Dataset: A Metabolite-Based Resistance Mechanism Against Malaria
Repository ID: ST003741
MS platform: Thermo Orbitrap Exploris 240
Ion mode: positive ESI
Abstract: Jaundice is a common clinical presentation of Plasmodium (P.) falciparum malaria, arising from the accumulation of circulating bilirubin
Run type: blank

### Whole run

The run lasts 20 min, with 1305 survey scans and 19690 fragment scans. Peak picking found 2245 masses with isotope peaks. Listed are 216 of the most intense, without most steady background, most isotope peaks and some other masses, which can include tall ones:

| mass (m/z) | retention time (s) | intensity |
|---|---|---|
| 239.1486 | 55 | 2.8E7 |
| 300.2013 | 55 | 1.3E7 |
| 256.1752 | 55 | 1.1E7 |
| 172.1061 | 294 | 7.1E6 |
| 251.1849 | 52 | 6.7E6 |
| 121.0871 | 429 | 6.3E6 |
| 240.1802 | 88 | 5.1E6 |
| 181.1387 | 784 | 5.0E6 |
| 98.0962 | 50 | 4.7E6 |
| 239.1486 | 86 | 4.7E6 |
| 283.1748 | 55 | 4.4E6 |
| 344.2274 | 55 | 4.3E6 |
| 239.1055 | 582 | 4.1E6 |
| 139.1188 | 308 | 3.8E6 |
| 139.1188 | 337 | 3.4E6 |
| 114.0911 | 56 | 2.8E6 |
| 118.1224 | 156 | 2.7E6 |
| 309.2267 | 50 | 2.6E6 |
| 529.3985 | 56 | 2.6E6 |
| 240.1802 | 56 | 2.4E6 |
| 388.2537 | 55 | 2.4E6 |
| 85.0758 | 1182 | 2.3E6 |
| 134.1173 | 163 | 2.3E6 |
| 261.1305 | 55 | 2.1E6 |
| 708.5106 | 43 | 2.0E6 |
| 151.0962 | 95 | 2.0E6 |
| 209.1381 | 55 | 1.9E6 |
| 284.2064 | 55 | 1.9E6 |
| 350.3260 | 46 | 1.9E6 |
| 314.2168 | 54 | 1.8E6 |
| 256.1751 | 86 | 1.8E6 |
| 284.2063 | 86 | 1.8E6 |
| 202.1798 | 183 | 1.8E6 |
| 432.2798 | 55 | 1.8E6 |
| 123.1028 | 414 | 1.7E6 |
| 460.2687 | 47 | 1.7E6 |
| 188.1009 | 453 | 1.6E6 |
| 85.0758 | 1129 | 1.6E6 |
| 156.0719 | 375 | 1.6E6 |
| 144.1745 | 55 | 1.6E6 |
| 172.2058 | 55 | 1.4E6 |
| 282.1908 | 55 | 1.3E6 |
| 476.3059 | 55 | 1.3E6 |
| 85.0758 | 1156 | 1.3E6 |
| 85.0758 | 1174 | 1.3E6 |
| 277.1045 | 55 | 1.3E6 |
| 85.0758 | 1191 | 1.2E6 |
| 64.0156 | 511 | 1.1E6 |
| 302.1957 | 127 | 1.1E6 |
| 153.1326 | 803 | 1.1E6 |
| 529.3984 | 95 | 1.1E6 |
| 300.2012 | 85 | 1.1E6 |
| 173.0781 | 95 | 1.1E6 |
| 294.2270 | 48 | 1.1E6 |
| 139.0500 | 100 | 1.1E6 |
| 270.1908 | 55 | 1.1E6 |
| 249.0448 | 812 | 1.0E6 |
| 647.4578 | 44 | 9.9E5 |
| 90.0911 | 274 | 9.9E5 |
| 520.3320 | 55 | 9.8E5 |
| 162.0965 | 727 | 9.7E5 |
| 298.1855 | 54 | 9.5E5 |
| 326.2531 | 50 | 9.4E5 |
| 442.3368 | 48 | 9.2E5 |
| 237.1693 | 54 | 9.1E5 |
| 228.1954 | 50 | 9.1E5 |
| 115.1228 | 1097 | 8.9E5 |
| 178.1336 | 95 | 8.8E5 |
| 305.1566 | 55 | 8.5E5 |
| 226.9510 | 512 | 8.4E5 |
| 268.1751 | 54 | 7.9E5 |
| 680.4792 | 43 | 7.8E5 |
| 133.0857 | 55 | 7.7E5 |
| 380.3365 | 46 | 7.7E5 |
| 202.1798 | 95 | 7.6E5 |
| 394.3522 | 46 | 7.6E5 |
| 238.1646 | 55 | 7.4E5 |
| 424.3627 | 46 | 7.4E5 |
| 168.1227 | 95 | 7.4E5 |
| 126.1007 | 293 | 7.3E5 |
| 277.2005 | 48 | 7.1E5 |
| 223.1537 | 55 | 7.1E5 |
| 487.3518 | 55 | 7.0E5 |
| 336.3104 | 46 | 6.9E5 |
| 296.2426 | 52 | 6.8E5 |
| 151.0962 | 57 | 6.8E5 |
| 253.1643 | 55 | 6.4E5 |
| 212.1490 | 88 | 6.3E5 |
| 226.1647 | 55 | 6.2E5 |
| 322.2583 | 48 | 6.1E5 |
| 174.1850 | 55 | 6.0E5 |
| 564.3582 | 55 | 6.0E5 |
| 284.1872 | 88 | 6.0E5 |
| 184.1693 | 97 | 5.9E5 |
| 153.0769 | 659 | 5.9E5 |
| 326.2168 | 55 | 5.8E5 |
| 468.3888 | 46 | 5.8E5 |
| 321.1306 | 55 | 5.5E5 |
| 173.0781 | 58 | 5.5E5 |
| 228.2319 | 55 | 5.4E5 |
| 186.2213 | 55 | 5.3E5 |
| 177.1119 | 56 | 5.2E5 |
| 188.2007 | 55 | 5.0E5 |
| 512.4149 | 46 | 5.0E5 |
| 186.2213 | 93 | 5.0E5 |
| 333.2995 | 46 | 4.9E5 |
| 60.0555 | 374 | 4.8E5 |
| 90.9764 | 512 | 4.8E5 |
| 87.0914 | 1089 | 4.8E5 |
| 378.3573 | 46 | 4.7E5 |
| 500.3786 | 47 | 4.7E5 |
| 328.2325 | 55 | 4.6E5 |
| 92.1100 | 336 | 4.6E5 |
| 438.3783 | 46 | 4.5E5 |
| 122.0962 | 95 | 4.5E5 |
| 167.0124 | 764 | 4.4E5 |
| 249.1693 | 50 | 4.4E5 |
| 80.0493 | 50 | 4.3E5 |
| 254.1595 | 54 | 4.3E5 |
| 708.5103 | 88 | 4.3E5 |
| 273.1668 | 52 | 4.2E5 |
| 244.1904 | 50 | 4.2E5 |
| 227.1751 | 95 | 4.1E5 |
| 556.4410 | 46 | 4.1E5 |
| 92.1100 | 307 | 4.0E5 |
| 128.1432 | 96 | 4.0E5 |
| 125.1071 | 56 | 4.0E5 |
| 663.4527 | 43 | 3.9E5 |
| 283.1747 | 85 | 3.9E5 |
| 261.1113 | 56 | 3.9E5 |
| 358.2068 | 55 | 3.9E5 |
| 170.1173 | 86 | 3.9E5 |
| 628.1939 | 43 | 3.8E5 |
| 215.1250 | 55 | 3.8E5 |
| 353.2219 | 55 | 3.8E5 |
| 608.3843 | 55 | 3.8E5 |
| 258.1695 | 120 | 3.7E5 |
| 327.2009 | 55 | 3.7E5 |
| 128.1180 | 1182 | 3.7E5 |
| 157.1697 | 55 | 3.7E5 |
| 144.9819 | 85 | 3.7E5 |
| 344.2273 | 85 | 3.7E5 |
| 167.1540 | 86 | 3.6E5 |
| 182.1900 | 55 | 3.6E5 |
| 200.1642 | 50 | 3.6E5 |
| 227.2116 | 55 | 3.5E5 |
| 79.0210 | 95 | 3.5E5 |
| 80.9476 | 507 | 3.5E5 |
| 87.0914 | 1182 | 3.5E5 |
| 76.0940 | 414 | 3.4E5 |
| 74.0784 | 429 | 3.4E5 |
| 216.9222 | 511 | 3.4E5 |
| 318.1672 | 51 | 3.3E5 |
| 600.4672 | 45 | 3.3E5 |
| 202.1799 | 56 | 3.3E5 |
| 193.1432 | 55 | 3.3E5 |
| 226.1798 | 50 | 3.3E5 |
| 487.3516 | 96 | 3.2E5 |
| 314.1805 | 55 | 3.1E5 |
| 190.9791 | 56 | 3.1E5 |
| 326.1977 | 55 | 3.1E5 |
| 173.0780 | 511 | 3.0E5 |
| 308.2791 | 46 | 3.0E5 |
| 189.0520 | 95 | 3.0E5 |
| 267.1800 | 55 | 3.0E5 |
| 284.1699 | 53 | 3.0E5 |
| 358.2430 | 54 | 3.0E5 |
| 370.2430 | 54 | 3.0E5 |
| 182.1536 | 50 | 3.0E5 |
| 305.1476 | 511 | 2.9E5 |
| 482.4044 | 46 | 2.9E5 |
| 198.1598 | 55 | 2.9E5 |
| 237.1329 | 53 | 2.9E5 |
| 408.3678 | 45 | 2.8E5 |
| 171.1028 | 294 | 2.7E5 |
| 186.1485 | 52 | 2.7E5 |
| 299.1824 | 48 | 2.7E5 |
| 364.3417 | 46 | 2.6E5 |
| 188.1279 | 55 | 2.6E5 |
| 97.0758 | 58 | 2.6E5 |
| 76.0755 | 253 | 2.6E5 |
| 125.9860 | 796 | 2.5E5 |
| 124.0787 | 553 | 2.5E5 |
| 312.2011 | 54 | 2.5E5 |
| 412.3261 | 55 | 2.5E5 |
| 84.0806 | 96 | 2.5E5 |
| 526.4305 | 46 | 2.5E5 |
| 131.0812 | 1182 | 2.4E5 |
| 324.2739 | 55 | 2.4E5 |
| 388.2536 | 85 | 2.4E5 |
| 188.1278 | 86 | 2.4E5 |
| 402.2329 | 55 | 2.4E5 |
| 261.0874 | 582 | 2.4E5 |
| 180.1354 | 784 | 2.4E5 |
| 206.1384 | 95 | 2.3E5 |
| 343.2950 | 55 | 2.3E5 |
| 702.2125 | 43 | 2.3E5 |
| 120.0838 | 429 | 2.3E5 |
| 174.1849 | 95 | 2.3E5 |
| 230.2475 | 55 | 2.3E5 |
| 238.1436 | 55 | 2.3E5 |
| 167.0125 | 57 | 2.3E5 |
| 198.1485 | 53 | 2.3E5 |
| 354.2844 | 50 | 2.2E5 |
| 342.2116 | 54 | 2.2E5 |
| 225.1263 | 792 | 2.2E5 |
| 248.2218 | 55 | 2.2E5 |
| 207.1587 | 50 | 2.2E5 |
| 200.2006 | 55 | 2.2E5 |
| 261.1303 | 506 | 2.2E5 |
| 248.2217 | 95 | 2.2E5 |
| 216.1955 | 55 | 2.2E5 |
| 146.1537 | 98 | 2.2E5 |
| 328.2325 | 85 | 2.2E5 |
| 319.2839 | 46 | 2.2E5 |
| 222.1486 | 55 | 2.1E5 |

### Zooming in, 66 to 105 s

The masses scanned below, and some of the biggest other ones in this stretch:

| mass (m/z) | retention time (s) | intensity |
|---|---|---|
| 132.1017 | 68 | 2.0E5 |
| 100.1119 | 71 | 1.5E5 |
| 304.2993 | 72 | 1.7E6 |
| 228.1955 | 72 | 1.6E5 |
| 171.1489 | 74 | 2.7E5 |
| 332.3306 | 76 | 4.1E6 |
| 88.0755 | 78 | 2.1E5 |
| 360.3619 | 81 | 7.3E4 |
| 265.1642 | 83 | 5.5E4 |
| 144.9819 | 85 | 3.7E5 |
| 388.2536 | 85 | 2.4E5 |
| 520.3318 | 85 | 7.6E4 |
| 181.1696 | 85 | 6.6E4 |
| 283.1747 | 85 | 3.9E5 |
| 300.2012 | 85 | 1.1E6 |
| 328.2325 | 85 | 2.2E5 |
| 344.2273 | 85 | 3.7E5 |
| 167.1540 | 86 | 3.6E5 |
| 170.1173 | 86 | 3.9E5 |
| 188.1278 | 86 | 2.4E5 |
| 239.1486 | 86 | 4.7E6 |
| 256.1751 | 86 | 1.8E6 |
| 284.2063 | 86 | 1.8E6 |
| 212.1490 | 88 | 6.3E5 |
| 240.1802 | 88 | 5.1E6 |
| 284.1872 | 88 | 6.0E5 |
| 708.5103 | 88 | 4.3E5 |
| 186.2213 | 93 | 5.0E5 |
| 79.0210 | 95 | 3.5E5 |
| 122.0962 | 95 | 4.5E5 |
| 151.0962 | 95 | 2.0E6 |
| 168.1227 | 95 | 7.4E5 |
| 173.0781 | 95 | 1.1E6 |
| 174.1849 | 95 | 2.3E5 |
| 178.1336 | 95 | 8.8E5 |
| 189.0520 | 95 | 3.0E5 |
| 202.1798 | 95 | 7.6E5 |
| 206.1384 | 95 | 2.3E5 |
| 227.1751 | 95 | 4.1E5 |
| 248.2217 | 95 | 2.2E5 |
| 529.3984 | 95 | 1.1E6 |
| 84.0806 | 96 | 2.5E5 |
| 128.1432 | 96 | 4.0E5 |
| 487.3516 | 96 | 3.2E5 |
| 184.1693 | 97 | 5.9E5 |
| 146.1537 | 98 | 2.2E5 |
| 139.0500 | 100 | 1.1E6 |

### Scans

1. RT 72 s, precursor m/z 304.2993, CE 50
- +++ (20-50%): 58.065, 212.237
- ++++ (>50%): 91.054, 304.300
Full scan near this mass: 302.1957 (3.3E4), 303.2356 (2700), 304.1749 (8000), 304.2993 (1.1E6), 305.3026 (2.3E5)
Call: The ion is C21H38N+.
Fragment ions:
58.065: C3H8N+
91.054: C7H7+
212.237: C14H30N+ (loss of C7H8)
304.300: precursor

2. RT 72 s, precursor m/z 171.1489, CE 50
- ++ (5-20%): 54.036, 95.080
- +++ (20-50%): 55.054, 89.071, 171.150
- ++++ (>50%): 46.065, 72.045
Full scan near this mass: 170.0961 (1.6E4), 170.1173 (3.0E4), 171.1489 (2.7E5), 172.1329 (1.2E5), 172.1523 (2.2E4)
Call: C9H19N2O+; most likely C9H18N2O as [M+H]+. No structure assigned.
Fragment ions:
46.065: C2H8N+
55.054: C4H7+
72.045: C3H6NO+ (loss of C6H13N)
89.071: C3H9N2O+ (loss of C6H10)
171.150: precursor
Chance of each structure for C9H18N2O [M+H]+:
3-Cyclohexyl-1,1-dimethylurea, CN(C)C(=O)NC1CCCCC1, p=0.19
not listed, p=0.81

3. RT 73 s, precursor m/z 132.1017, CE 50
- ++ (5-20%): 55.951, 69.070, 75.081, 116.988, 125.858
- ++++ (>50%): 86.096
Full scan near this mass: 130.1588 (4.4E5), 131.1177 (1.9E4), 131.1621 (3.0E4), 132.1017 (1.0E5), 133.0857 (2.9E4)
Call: C6H14NO2+; most likely C6H13NO2 as [M+H]+. No structure assigned.
Fragment ions:
69.070: C5H9+ (loss of CH5NO2)
75.081: C4H11O+ (loss of C2H3NO)
86.096: C5H12N+ (loss of CH2O2)
Chance of each structure for C6H13NO2 [M+H]+:
Isoleucine, CCC(C)C(N)C(=O)O, p=0.26
Leucine, CC(C)CC(N)C(=O)O, p=0.07
not listed, p=0.67

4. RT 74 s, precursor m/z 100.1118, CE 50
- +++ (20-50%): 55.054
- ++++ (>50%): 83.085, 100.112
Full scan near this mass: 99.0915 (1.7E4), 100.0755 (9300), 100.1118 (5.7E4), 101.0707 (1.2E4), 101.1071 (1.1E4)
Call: The ion is C6H14N+.
Fragment ions:
55.054: C4H7+ (loss of C2H7N)
83.085: C6H11+ (loss of NH3)
100.112: precursor

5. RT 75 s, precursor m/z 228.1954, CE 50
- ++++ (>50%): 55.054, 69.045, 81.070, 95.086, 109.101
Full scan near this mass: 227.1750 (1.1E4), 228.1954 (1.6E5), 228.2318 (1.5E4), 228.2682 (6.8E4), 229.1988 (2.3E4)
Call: The ion is C13H26NO2+.
Fragment ions:
55.054: C4H7+
81.070: C6H9+
95.086: C7H11+
109.101: C8H13+

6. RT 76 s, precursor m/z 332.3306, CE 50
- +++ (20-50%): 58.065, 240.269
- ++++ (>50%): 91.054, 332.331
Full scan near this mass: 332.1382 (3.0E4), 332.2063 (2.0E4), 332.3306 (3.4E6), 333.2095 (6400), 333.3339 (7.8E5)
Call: Benzyl-dimethyl-tetradecylammonium, CCCCCCCCCCCCCC[N+](C)(C)Cc1ccccc1 or a close isomer (C23H42N, [M]+). Likely class: Benzene and substituted derivatives.
Fragment ions:
58.065: C3H8N+
91.054: C7H7+
240.269: C16H34N+ (loss of C7H8)
332.331: precursor

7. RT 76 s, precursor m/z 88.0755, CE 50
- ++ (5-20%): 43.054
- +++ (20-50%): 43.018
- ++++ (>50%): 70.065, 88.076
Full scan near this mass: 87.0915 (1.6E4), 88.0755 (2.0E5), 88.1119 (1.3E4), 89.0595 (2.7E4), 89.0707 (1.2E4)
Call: C4H10NO+; most likely C4H9NO as [M+H]+. No structure assigned.
Fragment ions:
43.018: C2H3O+ (loss of C2H7N)
43.054: C3H7+ (loss of CH3NO)
70.065: C4H8N+ (loss of H2O)
88.076: precursor
Chance of each structure for C4H9NO [M+H]+:
3-aminobutan-2-one, CC(=O)C(C)N, p=0.19
not listed, p=0.81

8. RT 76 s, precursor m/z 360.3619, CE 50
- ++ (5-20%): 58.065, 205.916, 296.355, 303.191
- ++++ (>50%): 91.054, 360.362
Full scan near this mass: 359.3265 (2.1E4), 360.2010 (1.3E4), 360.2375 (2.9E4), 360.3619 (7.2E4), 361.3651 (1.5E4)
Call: The ion is C25H46N+. Likely class: Benzene and substituted derivatives.
Fragment ions:
58.065: C3H8N+
91.054: C7H7+
360.362: precursor

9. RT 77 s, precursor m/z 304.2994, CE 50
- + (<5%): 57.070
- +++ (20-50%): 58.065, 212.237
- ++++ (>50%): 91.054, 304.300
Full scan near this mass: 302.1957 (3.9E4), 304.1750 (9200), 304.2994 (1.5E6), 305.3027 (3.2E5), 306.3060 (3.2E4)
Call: Benzododecinium, CCCCCCCCCCCC[N+](C)(C)Cc1ccccc1 or a close isomer (C21H38N, [M]+).
Fragment ions:
58.065: C3H8N+
91.054: C7H7+
212.237: C14H30N+ (loss of C7H8)
304.300: precursor

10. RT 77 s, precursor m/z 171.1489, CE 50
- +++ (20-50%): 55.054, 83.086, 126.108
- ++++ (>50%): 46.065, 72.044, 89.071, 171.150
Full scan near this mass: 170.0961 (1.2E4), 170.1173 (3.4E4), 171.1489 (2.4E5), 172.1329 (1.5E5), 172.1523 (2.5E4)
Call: [M+H]+ of C9H18N2O: 3-Cyclohexyl-1,1-dimethylurea, CN(C)C(=O)NC1CCCCC1.
Fragment ions:
46.065: C2H8N+
55.054: C4H7+
72.044: C3H6NO+ (loss of C6H13N)
83.086: C6H11+ (loss of C3H8N2O)
89.071: C3H9N2O+ (loss of C6H10)
171.150: precursor
Chance of each structure for C9H18N2O [M+H]+:
3-Cyclohexyl-1,1-dimethylurea, CN(C)C(=O)NC1CCCCC1, p=0.92
not listed, p=0.08

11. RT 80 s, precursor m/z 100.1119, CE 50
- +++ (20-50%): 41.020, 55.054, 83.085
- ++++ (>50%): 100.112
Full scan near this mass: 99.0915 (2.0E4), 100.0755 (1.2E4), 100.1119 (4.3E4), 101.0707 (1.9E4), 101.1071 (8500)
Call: The ion is C6H14N+.
Fragment ions:
55.054: C4H7+ (loss of C2H7N)
83.085: C6H11+ (loss of NH3)
100.112: precursor

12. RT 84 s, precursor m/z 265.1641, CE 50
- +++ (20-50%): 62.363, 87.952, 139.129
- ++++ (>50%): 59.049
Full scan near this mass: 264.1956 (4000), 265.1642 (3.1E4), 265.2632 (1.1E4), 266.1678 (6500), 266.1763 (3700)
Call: The ion is C12H25O6+. Some main peaks are unassigned, so the spectrum may be mixed.

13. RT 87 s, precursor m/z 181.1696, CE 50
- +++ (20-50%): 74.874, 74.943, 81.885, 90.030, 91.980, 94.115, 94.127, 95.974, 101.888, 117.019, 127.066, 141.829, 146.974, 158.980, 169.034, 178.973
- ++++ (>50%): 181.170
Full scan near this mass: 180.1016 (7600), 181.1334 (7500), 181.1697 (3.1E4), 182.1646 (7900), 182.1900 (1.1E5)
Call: Best ion formula, uncertain: C11H21N2+. This ion alone may not settle the call. Some main peaks are unassigned, so the spectrum may be mixed.

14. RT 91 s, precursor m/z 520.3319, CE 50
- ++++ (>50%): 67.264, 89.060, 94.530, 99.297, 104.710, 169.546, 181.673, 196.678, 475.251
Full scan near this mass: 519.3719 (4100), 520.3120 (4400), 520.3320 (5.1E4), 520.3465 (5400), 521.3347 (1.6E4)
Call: Best ion formula, uncertain: C22H50NO12+. This scan alone may not settle the call. Some main peaks are unassigned, so the spectrum may be mixed.

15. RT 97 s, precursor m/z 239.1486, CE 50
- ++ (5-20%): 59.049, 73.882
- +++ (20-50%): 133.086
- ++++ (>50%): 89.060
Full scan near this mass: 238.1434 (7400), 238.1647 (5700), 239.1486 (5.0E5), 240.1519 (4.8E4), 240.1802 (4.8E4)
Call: C10H23O6+; most likely C10H22O6 as [M+H]+. No structure assigned.
Fragment ions:
59.049: C3H7O+
89.060: C4H9O2+
133.086: C6H13O3+
Chance of each structure for C10H22O6 [M+H]+:
pentaethylene glycol, OCCOCCOCCOCCOCCO, p=0.31
not listed, p=0.69

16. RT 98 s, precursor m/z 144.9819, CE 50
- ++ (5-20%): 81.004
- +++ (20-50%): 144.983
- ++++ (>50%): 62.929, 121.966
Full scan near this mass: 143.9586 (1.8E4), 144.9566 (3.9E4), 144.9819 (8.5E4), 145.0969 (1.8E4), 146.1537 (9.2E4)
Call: Reads as inorganic or metal-containing ion. This scan alone may not settle the call.

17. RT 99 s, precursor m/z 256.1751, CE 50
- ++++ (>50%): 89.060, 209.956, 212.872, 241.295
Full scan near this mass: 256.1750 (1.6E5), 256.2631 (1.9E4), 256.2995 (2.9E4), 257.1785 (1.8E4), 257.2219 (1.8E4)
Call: Elutes with scan 15, and the two masses fit one molecule, C10H22O6, as [M+H]+ there and [M+NH4]+ here. So this ion is probably C10H26NO6+.

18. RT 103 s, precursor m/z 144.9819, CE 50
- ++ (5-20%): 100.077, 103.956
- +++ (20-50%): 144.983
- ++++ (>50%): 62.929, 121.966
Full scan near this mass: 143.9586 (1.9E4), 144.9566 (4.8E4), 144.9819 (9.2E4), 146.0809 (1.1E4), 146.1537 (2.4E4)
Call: Reads as inorganic or metal-containing ion.

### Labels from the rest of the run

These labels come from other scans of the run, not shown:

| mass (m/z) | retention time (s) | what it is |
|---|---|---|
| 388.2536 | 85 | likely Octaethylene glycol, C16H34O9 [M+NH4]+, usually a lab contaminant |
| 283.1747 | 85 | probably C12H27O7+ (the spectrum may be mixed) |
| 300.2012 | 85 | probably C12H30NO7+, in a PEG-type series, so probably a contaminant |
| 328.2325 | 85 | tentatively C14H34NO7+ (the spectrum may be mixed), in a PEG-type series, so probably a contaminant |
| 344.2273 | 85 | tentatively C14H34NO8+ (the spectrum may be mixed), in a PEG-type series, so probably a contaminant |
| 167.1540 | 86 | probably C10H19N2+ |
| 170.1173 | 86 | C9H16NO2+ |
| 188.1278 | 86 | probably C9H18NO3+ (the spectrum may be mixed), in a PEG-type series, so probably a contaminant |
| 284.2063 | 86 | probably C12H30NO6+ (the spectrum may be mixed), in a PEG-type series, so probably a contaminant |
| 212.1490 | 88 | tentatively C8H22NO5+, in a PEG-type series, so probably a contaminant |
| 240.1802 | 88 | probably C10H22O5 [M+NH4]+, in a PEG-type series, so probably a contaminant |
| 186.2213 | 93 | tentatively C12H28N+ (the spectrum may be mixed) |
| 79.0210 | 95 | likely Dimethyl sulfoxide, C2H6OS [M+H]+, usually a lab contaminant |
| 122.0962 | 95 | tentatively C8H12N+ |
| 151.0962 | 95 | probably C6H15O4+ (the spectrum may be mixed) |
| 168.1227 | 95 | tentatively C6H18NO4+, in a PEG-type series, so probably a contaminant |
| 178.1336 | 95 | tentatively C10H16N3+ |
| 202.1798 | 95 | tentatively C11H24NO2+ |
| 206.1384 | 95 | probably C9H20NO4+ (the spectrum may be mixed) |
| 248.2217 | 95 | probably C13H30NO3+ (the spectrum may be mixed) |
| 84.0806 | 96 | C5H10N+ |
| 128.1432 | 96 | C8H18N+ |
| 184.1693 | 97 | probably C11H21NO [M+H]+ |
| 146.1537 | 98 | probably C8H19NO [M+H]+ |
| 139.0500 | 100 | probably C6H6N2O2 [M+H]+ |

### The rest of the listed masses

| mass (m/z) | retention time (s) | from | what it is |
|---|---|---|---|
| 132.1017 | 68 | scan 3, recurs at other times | probably C6H13NO2 [M+H]+ (perhaps background, or a peak's tail) |
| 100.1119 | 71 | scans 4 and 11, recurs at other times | C6H14N+ (perhaps background, or a peak's tail) |
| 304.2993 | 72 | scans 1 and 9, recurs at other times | Benzododecinium or an isomer, C21H38N [M]+, usually a lab contaminant (perhaps background, or a peak's tail) |
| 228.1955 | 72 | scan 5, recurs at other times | C13H26NO2+ (perhaps background, or a peak's tail) |
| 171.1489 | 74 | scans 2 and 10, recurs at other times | 3-Cyclohexyl-1,1-dimethylurea, C9H18N2O [M+H]+ (perhaps background, or a peak's tail) |
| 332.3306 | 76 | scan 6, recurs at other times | Benzyl-dimethyl-tetradecylammonium or an isomer, C23H42N [M]+, usually a lab contaminant (perhaps background, or a peak's tail) |
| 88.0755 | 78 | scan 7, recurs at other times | probably C4H9NO [M+H]+ (perhaps background, or a peak's tail) |
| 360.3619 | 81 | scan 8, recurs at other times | C25H46N+ (perhaps background, or a peak's tail) |
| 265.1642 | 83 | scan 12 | probably C12H25O6+ (the spectrum may be mixed), in a PEG-type series, so probably a contaminant |
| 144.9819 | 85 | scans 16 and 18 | probably an inorganic or metal-containing ion |
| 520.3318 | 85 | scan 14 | tentatively C22H50NO12+ (the spectrum may be mixed), in a PEG-type series, so probably a contaminant |
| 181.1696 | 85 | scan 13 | tentatively C11H21N2+ (the spectrum may be mixed) |
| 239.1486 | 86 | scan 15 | probably C10H22O6 [M+H]+ |
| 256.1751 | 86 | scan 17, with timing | probably [M+NH4]+ of the molecule that gives 239.1486 (C10H22O6) |
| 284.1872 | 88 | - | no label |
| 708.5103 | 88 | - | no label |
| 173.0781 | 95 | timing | probably [M+Na]+ of the molecule that gives 151.0962 (C6H14O4) |
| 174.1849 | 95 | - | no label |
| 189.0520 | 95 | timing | probably [M+K]+ of the molecule that gives 151.0962 (C6H14O4) |
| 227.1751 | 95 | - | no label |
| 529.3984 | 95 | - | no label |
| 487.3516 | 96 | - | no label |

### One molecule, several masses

- At 86 s, 2 masses probably come from one molecule, C10H22O6: 239.1486 [M+H]+ and 256.1751 [M+NH4]+.
- At 95 s, 3 masses probably come from one molecule, C6H14O4: 151.0962 [M+H]+, 173.0781 [M+Na]+ and 189.0520 [M+K]+.